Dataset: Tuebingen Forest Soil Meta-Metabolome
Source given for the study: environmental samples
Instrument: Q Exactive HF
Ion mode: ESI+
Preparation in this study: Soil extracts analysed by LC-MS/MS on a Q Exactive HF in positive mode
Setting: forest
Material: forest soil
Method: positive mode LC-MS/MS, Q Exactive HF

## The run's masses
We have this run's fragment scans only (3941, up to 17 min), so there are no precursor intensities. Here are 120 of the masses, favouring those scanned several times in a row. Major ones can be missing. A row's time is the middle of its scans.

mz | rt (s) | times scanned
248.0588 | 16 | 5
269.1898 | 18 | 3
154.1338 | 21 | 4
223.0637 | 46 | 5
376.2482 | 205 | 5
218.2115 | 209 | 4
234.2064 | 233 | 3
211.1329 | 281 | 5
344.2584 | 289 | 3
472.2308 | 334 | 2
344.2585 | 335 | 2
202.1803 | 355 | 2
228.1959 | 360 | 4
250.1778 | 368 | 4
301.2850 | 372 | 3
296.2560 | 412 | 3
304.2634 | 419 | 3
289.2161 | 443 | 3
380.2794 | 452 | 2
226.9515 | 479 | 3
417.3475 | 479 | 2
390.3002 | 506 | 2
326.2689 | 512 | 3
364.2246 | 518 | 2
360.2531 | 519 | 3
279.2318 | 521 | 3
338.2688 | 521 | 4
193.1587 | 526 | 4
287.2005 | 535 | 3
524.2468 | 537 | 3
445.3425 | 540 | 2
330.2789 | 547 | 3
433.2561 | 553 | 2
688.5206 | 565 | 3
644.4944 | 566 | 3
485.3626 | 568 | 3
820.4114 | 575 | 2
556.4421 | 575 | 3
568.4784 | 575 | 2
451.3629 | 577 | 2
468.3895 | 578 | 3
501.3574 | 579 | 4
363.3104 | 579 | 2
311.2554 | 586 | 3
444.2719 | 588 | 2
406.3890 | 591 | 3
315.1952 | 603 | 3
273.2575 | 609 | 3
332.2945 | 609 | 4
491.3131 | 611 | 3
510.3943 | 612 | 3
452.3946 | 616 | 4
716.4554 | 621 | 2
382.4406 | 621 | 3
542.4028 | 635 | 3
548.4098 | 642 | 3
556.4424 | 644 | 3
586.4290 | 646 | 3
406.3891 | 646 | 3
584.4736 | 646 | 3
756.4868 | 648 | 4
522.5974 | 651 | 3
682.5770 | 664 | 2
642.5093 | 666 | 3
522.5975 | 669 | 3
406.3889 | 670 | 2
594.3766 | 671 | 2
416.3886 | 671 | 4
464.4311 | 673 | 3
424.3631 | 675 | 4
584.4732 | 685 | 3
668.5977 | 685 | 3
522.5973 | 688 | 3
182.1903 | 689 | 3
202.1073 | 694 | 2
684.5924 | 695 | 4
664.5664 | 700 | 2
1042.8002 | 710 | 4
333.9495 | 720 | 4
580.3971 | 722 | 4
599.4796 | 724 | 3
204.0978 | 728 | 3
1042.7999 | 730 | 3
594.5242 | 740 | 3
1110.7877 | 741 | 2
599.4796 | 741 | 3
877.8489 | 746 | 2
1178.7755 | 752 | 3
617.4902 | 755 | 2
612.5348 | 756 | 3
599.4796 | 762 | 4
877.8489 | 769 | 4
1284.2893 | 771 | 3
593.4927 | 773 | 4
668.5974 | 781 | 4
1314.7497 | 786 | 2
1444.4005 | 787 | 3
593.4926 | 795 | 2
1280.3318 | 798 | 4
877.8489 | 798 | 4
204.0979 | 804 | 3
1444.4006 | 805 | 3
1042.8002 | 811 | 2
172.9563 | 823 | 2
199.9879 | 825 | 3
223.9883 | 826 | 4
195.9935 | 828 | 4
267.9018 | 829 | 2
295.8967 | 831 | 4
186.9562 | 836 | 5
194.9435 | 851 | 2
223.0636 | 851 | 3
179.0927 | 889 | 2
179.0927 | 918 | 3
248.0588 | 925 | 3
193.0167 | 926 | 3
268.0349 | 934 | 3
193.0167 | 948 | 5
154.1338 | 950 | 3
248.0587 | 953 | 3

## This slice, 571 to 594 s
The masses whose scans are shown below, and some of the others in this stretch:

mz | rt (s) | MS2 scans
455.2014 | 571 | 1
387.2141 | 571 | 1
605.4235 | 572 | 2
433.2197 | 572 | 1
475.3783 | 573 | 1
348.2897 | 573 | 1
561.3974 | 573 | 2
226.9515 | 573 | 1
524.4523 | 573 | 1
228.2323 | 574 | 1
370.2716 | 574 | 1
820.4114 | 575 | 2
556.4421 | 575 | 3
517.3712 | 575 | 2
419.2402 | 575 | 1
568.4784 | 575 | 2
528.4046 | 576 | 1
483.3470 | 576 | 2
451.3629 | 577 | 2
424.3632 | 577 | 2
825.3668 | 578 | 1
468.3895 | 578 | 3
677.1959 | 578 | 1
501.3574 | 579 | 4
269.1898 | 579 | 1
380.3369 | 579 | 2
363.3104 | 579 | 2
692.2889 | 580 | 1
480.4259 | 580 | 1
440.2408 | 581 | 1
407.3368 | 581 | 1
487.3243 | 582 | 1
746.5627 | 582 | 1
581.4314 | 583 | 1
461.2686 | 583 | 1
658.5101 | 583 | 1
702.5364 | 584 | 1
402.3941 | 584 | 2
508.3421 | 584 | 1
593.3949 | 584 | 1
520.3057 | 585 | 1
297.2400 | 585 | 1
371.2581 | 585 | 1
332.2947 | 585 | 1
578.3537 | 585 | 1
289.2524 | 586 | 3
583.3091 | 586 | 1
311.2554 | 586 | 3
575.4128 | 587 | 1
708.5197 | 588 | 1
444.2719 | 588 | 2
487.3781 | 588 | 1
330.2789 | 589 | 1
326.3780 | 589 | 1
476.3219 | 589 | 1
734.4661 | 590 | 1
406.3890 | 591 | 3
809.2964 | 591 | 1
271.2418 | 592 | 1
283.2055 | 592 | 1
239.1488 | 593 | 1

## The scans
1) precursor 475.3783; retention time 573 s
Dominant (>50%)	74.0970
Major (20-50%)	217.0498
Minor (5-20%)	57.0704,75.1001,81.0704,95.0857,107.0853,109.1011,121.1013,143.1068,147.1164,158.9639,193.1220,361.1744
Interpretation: Ion formula C30H51O4+; adduct and structure open. This scan alone may not settle the call. Some main peaks are unassigned, so the spectrum may be mixed.

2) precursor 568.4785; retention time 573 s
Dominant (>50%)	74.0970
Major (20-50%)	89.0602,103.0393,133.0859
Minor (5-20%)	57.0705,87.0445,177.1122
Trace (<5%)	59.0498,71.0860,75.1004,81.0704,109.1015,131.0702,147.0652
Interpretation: Ion formula C30H66NO8+; adduct and structure open. Likely class: Organooxygen compounds.
Annotated peaks:
  147.0652 C6H11O4+
  131.0702 C6H11O3+
  103.0393 C4H7O3+
  87.0445 C4H7O2+
  57.0705 C4H9+

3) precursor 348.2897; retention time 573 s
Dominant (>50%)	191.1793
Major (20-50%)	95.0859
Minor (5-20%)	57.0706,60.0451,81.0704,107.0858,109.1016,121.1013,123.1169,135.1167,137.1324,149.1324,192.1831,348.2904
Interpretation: Ion formula C22H38NO2+; adduct and structure open.
Annotated peaks:
  348.2904 precursor
  191.1793 C14H23+ loss of C8H15NO2
  149.1324 C11H17+ loss of C11H21NO2
  137.1324 C10H17+
  135.1167 C10H15+
  123.1169 C9H15+
  121.1013 C9H13+
  109.1016 C8H13+
  107.0858 C8H11+
  95.0859 C7H11+
  81.0704 C6H9+
  60.0451 C2H6NO+
  57.0706 C4H9+

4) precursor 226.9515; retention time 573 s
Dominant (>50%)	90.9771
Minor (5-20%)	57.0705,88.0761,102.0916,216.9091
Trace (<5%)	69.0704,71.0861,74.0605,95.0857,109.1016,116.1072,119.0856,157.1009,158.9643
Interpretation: Likely salt cluster ion.

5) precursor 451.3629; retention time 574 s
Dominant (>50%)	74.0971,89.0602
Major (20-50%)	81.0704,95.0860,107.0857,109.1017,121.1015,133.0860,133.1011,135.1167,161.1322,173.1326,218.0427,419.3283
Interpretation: Tentatively Hexaethylene glycol monododecyl ether, CCCCCCCCCCCCOCCOCCOCCOCCOCCOCCO or a related isomer (C24H50O7, [M+H]+). Likely class: Organooxygen compounds. This scan alone may not settle the call.
Annotated peaks:
  173.1326 C13H17+
  161.1322 C12H17+
  135.1167 C10H15+
  133.1011 C10H13+
  121.1015 C9H13+
  109.1017 C8H13+
  107.0857 C8H11+
  95.0860 C7H11+
  81.0704 C6H9+

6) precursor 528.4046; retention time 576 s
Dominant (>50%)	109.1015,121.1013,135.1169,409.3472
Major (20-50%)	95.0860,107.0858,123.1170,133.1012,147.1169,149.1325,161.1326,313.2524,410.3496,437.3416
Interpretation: Ion formula probably C33H54NO4+.
Annotated peaks:
  437.3416 C30H45O2+ loss of C3H9NO2
  409.3472 C29H45O+ loss of C4H9NO3
  313.2524 C22H33O+
  161.1326 C12H17+
  149.1325 C11H17+
  147.1169 C11H15+
  135.1169 C10H15+
  133.1012 C10H13+
  123.1170 C9H15+
  121.1013 C9H13+
  109.1015 C8H13+
  107.0858 C8H11+
  95.0860 C7H11+

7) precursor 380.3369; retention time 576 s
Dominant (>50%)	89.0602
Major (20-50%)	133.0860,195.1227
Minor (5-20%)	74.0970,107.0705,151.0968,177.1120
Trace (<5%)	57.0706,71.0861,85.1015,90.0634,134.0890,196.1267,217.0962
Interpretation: Tentatively 3,6,9,12-Tetraoxatetracosan-1-ol, CCCCCCCCCCCCOCCOCCOCCOCCO or a related isomer (C20H42O5, [M+NH4]+). Likely class: Organooxygen compounds.
Annotated peaks:
  195.1227 C8H19O5+ loss of C12H27N
  151.0968 C6H15O4+
  107.0705 C4H11O3+
  57.0706 C4H9+

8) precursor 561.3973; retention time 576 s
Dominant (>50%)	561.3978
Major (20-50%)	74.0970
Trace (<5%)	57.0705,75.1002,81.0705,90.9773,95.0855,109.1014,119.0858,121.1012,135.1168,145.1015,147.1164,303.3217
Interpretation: Ion formula probably C28H58NaO9+. This ion alone may not settle the call.

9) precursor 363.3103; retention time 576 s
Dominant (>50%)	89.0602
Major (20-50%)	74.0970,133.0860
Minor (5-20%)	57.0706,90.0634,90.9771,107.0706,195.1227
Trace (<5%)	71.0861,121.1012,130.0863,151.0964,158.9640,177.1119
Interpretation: Appears at about the same time as scan 7, and together they fit one molecule, C20H42O5, as [M+NH4]+ there and [M+H]+ here. That would make the ion C20H43O5+.
Annotated peaks:
  195.1227 C8H19O5+ loss of C12H24
  151.0964 C6H15O4+
  107.0706 C4H11O3+
  57.0706 C4H9+

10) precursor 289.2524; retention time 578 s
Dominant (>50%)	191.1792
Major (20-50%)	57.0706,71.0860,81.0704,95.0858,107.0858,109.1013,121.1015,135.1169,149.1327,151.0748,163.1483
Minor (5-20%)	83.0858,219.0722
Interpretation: Ion formula C20H33O+; adduct and structure open.
Annotated peaks:
  191.1792 C14H23+ loss of C6H10O
  163.1483 C12H19+ loss of C8H14O
  149.1327 C11H17+ loss of C9H16O
  135.1169 C10H15+ loss of C10H18O
  121.1015 C9H13+ loss of C11H20O
  109.1013 C8H13+ loss of C12H20O
  107.0858 C8H11+ loss of C12H22O
  95.0858 C7H11+ loss of C13H22O
  83.0858 C6H11+
  81.0704 C6H9+
  71.0860 C5H11+
  57.0706 C4H9+

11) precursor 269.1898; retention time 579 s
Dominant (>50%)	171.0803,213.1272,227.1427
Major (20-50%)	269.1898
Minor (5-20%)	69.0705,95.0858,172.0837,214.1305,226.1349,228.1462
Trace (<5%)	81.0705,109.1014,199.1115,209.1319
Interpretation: Ion formula C19H25O+; adduct and structure open.
Annotated peaks:
  269.1898 precursor
  227.1427 C16H19O+ loss of C3H6
  213.1272 C15H17O+ loss of C4H8
  171.0803 C12H11O+ loss of C7H14
  95.0858 C7H11+ loss of C12H14O
  69.0705 C5H9+

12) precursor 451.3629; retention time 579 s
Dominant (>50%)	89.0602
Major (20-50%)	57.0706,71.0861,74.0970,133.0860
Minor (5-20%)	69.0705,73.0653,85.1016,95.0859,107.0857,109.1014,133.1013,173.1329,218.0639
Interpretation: Tentatively Hexaethylene glycol monododecyl ether, CCCCCCCCCCCCOCCOCCOCCOCCOCCOCCO or a related isomer (C24H50O7, [M+H]+). Likely class: Organooxygen compounds.
Annotated peaks:
  173.1329 C13H17+
  133.1013 C10H13+
  109.1014 C8H13+
  107.0857 C8H11+
  95.0859 C7H11+
  85.1016 C6H13+
  73.0653 C4H9O+
  71.0861 C5H11+
  69.0705 C5H9+
  57.0706 C4H9+

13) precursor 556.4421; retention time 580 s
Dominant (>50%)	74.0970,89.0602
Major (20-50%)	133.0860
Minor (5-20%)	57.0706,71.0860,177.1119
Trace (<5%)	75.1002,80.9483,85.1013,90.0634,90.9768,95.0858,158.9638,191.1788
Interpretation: Ion formula C28H62NO9+; adduct and structure open. Likely class: Organooxygen compounds.
Annotated peaks:
  177.1119 C8H17O4+
  133.0860 C6H13O3+
  89.0602 C4H9O2+
  85.1013 C6H13+
  71.0860 C5H11+
  57.0706 C4H9+

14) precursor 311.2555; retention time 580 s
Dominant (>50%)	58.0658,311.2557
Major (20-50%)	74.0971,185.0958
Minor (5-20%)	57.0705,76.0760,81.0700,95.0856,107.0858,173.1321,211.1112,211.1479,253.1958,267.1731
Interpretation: Ion formula probably C17H36NaO3+. This ion alone may not settle the call. Some main peaks are unassigned, so the spectrum may be mixed.

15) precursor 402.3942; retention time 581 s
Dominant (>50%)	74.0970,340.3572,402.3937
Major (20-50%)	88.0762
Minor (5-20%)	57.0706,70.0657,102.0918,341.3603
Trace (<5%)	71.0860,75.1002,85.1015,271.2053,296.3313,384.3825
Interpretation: Tentatively 2-[2-(2-hydroxyethoxy)ethyl-octadecylamino]ethanol, CCCCCCCCCCCCCCCCCCN(CCO)CCOCCO or a related isomer (C24H51NO3, [M+H]+). Likely class: Organonitrogen compounds.
Annotated peaks:
  402.3937 precursor
  340.3572 C22H46NO+ loss of C2H6O2
  296.3313 C20H42N+ loss of C4H10O3
  102.0918 C5H12NO+
  88.0762 C4H10NO+
  74.0970 C4H12N+
  71.0860 C5H11+
  70.0657 C4H8N+
  57.0706 C4H9+

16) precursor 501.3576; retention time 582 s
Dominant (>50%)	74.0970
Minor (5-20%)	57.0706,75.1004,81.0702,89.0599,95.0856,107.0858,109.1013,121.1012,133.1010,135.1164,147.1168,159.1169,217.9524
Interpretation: Ion C31H49O5+, likely [M+H]+ of C31H48O5; structure open. Some main peaks are unassigned, so the spectrum may be mixed.

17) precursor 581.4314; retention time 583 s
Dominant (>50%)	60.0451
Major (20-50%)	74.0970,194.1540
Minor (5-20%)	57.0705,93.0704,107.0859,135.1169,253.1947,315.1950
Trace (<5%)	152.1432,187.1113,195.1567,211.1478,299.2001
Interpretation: Ion formula probably C36H57N2O4+. This ion alone may not settle the call.
Annotated peaks:
  315.1950 C20H27O3+
  299.2001 C20H27O2+
  253.1947 C19H25+
  194.1540 C12H20NO+
  187.1113 C13H15O+
  152.1432 C10H18N+
  135.1169 C10H15+
  107.0859 C8H11+
  93.0704 C7H9+
  74.0970 C4H12N+
  60.0451 C2H6NO+
  57.0705 C4H9+

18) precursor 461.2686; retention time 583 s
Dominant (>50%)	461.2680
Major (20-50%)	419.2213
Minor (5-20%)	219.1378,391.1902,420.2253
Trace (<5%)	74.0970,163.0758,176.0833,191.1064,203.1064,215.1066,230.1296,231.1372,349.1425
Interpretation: Ion formula probably C30H37O4+.
Annotated peaks:
  461.2680 precursor
  419.2213 C27H31O4+ loss of C3H6
  391.1902 C25H27O4+ loss of C5H10
  230.1296 C15H18O2+•
  219.1378 C14H19O2+
  215.1066 C14H15O2+
  203.1064 C13H15O2+
  191.1064 C12H15O2+
  176.0833 C11H12O2+•
  163.0758 C10H11O2+

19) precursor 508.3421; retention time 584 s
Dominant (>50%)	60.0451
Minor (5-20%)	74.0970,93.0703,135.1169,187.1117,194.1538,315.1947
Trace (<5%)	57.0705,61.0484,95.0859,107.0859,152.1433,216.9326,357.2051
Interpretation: Ion formula probably C32H46NO4+.
Annotated peaks:
  194.1538 C12H20NO+
  187.1117 C13H15O+
  135.1169 C10H15+
  107.0859 C8H11+
  93.0703 C7H9+
  74.0970 C4H12N+
  60.0451 C2H6NO+

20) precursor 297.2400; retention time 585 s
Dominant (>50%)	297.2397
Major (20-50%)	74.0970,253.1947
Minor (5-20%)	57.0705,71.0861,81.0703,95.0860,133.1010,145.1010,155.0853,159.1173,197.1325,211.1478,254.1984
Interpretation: Ion formula C16H34NaO3+; adduct and structure open. This ion alone may not settle the call.

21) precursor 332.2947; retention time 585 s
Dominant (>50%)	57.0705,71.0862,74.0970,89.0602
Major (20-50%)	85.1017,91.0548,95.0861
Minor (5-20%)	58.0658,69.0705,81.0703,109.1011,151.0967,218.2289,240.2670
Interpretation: Ion formula C22H38NO+; adduct and structure open.
Annotated peaks:
  109.1011 C8H13+
  95.0861 C7H11+
  91.0548 C7H7+
  85.1017 C6H13+
  81.0703 C6H9+
  74.0970 C4H12N+
  71.0862 C5H11+
  69.0705 C5H9+
  58.0658 C3H8N+
  57.0705 C4H9+

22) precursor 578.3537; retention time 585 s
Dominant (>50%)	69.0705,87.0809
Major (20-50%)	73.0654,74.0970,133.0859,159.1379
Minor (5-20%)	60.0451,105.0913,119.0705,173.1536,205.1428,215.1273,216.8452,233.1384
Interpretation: By mass alone: 173.1536 C10H21O2+, 159.1379 C9H19O2+, 133.0859 C6H13O3+, 119.0705 C5H11O3+, 105.0913 C5H13O2+, 87.0809 C5H11O+. Commonly read as 133.0859 (polyethylene glycol unit), though other structures fit. No confident formula. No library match.

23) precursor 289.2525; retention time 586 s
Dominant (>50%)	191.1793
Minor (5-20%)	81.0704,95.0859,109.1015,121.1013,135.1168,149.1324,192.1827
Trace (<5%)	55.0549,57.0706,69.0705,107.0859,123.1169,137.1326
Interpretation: Ion formula C20H33O+; adduct and structure open.
Annotated peaks:
  191.1793 C14H23+ loss of C6H10O
  149.1324 C11H17+ loss of C9H16O
  135.1168 C10H15+ loss of C10H18O
  121.1013 C9H13+ loss of C11H20O
  109.1015 C8H13+ loss of C12H20O
  107.0859 C8H11+ loss of C12H22O
  95.0859 C7H11+ loss of C13H22O
  81.0704 C6H9+

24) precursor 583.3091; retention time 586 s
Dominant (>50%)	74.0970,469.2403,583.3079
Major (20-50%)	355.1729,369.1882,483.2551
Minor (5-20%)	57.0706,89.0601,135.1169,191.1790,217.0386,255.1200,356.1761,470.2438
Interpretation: By mass alone: 135.1169 C10H15+, 89.0601 C4H9O2+. No confident formula. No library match.

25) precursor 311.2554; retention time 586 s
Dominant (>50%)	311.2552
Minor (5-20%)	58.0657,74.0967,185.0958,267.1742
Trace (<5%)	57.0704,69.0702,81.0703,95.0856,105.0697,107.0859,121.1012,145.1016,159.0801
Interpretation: Ion formula C17H36NaO3+; adduct and structure open. This ion alone may not settle the call.

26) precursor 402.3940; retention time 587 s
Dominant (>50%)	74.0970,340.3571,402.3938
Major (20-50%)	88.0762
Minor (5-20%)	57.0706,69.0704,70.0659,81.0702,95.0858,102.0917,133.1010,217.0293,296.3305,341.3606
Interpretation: Ion formula probably C24H52NO3+.
Possible structures (probability):
  18-hydroxytetracosanoic acid, CCCCCCC(O)CCCCCCCCCCCCCCCCC(=O)O as [M+NH4]+ (5%)
  2-[2-(2-hydroxyethoxy)ethyl-octadecylamino]ethanol, CCCCCCCCCCCCCCCCCCN(CCO)CCOCCO as [M+H]+ (4%)
  7-hydroxytetracosanoic acid, CCCCCCCCCCCCCCCCCC(O)CCCCCC(=O)O as [M+NH4]+ (3%)
  5-hydroxytetracosanoic acid, CCCCCCCCCCCCCCCCCCCC(O)CCCC(=O)O as [M+NH4]+ (3%)
  not listed (85%)
Annotated peaks:
  402.3938 precursor
  340.3571 C22H46NO+ loss of C2H6O2
  133.1010 C10H13+
  102.0917 C5H12NO+
  95.0858 C7H11+
  88.0762 C4H10NO+
  81.0702 C6H9+
  74.0970 C4H12N+
  70.0659 C4H8N+
  69.0704 C5H9+
  57.0706 C4H9+

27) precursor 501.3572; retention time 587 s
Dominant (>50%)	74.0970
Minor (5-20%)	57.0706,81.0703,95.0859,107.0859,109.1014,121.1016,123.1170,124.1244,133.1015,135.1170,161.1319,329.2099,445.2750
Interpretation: Ion C31H49O5+, likely [M+H]+ of C31H48O5; structure open.

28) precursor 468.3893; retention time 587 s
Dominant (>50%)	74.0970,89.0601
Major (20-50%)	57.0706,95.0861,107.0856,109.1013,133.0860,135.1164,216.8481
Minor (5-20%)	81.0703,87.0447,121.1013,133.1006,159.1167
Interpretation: Ion formula probably C24H54NO7+. This scan alone may not settle the call.
Annotated peaks:
  159.1167 C12H15+
  135.1164 C10H15+
  133.1006 C10H13+
  121.1013 C9H13+
  109.1013 C8H13+
  107.0856 C8H11+
  95.0861 C7H11+
  87.0447 C4H7O2+
  81.0703 C6H9+
  57.0706 C4H9+

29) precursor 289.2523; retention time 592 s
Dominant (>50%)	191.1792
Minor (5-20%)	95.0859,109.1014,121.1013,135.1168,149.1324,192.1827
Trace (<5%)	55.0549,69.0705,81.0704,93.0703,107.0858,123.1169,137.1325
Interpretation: Ion formula C20H33O+; adduct and structure open.
Annotated peaks:
  191.1792 C14H23+ loss of C6H10O
  149.1324 C11H17+ loss of C9H16O
  135.1168 C10H15+ loss of C10H18O
  121.1013 C9H13+ loss of C11H20O
  109.1014 C8H13+ loss of C12H20O
  107.0858 C8H11+ loss of C12H22O
  95.0859 C7H11+ loss of C13H22O
  81.0704 C6H9+

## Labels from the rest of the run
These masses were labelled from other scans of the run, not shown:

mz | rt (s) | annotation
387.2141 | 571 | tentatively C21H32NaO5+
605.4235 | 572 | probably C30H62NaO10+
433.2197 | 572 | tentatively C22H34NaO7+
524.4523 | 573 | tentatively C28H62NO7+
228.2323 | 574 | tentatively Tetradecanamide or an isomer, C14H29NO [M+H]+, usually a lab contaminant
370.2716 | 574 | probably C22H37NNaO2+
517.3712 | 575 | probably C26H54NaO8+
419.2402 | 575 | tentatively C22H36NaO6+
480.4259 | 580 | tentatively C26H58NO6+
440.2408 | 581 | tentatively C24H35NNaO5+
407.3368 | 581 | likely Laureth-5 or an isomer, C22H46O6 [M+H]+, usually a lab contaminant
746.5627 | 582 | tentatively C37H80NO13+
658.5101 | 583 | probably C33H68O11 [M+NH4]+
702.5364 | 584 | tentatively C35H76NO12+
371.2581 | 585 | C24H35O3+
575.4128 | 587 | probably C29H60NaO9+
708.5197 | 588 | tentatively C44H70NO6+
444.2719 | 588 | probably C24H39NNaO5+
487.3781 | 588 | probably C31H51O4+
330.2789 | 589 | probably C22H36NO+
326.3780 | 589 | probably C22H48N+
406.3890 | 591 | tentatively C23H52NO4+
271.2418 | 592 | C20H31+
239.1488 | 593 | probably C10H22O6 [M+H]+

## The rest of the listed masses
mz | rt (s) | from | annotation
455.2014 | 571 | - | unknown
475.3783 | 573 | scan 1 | probably C30H51O4+ (the spectrum may be mixed)
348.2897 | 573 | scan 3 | C22H38NO2+
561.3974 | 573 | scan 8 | tentatively C28H58NaO9+
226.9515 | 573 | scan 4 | probably a salt cluster ion
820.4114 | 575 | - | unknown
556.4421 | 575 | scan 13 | C28H62NO9+
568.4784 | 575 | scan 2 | C30H66NO8+
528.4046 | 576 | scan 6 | tentatively C33H54NO4+
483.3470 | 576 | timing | probably [M+H-H2O]+ of the molecule that gives 501.3574 (C31H48O5)
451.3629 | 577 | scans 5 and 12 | tentatively Hexaethylene glycol monododecyl ether or an isomer, C24H50O7 [M+H]+, usually a lab contaminant
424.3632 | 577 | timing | probably [M+NH4]+ of the molecule that gives 407.3368 (likely Laureth-5 or an isomer), usually a lab contaminant
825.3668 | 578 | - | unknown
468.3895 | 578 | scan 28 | tentatively C24H54NO7+
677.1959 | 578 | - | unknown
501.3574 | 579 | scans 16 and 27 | probably C31H48O5 [M+H]+ (the spectrum may be mixed)
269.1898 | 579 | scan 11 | C19H25O+
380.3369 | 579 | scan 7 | tentatively 3,6,9,12-Tetraoxatetracosan-1-ol or an isomer, C20H42O5 [M+NH4]+, usually a lab contaminant
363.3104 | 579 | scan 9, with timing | probably [M+H]+ of the molecule that gives 380.3369 (tentatively 3,6,9,12-Tetraoxatetracosan-1-ol or an isomer), usually a lab contaminant
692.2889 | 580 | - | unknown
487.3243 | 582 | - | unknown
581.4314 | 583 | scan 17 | tentatively C36H57N2O4+
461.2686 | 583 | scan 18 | tentatively C30H37O4+
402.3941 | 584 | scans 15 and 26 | tentatively 2-[2-(2-hydroxyethoxy)ethyl-octadecylamino]ethanol or an isomer, C24H51NO3 [M+H]+, usually a lab contaminant
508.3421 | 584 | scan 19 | tentatively C32H46NO4+
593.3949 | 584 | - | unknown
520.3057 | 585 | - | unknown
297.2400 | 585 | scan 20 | probably C16H34NaO3+
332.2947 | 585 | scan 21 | C22H38NO+
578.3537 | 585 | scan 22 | unknown
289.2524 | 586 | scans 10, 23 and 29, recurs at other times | C20H33O+ (perhaps background, or a peak's tail)
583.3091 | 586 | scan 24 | unknown
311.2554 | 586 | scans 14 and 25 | tentatively C17H36NaO3+ (the spectrum may be mixed)
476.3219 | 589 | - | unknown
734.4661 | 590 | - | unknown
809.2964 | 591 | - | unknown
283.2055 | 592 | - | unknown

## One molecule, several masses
- At 579 s, 2 masses probably come from one molecule, C31H48O5: 501.3574 [M+H]+ and 483.3470 [M+H-H2O]+.
- At 579 s, 2 masses probably come from one molecule, tentatively 3,6,9,12-Tetraoxatetracosan-1-ol or an isomer (C20H42O5), usually a lab contaminant: 380.3369 [M+NH4]+ and 363.3104 [M+H]+.
- At 581 s, 2 masses probably come from one molecule, likely Laureth-5 or an isomer (C22H46O6), usually a lab contaminant: 407.3368 [M+H]+ and 424.3632 [M+NH4]+.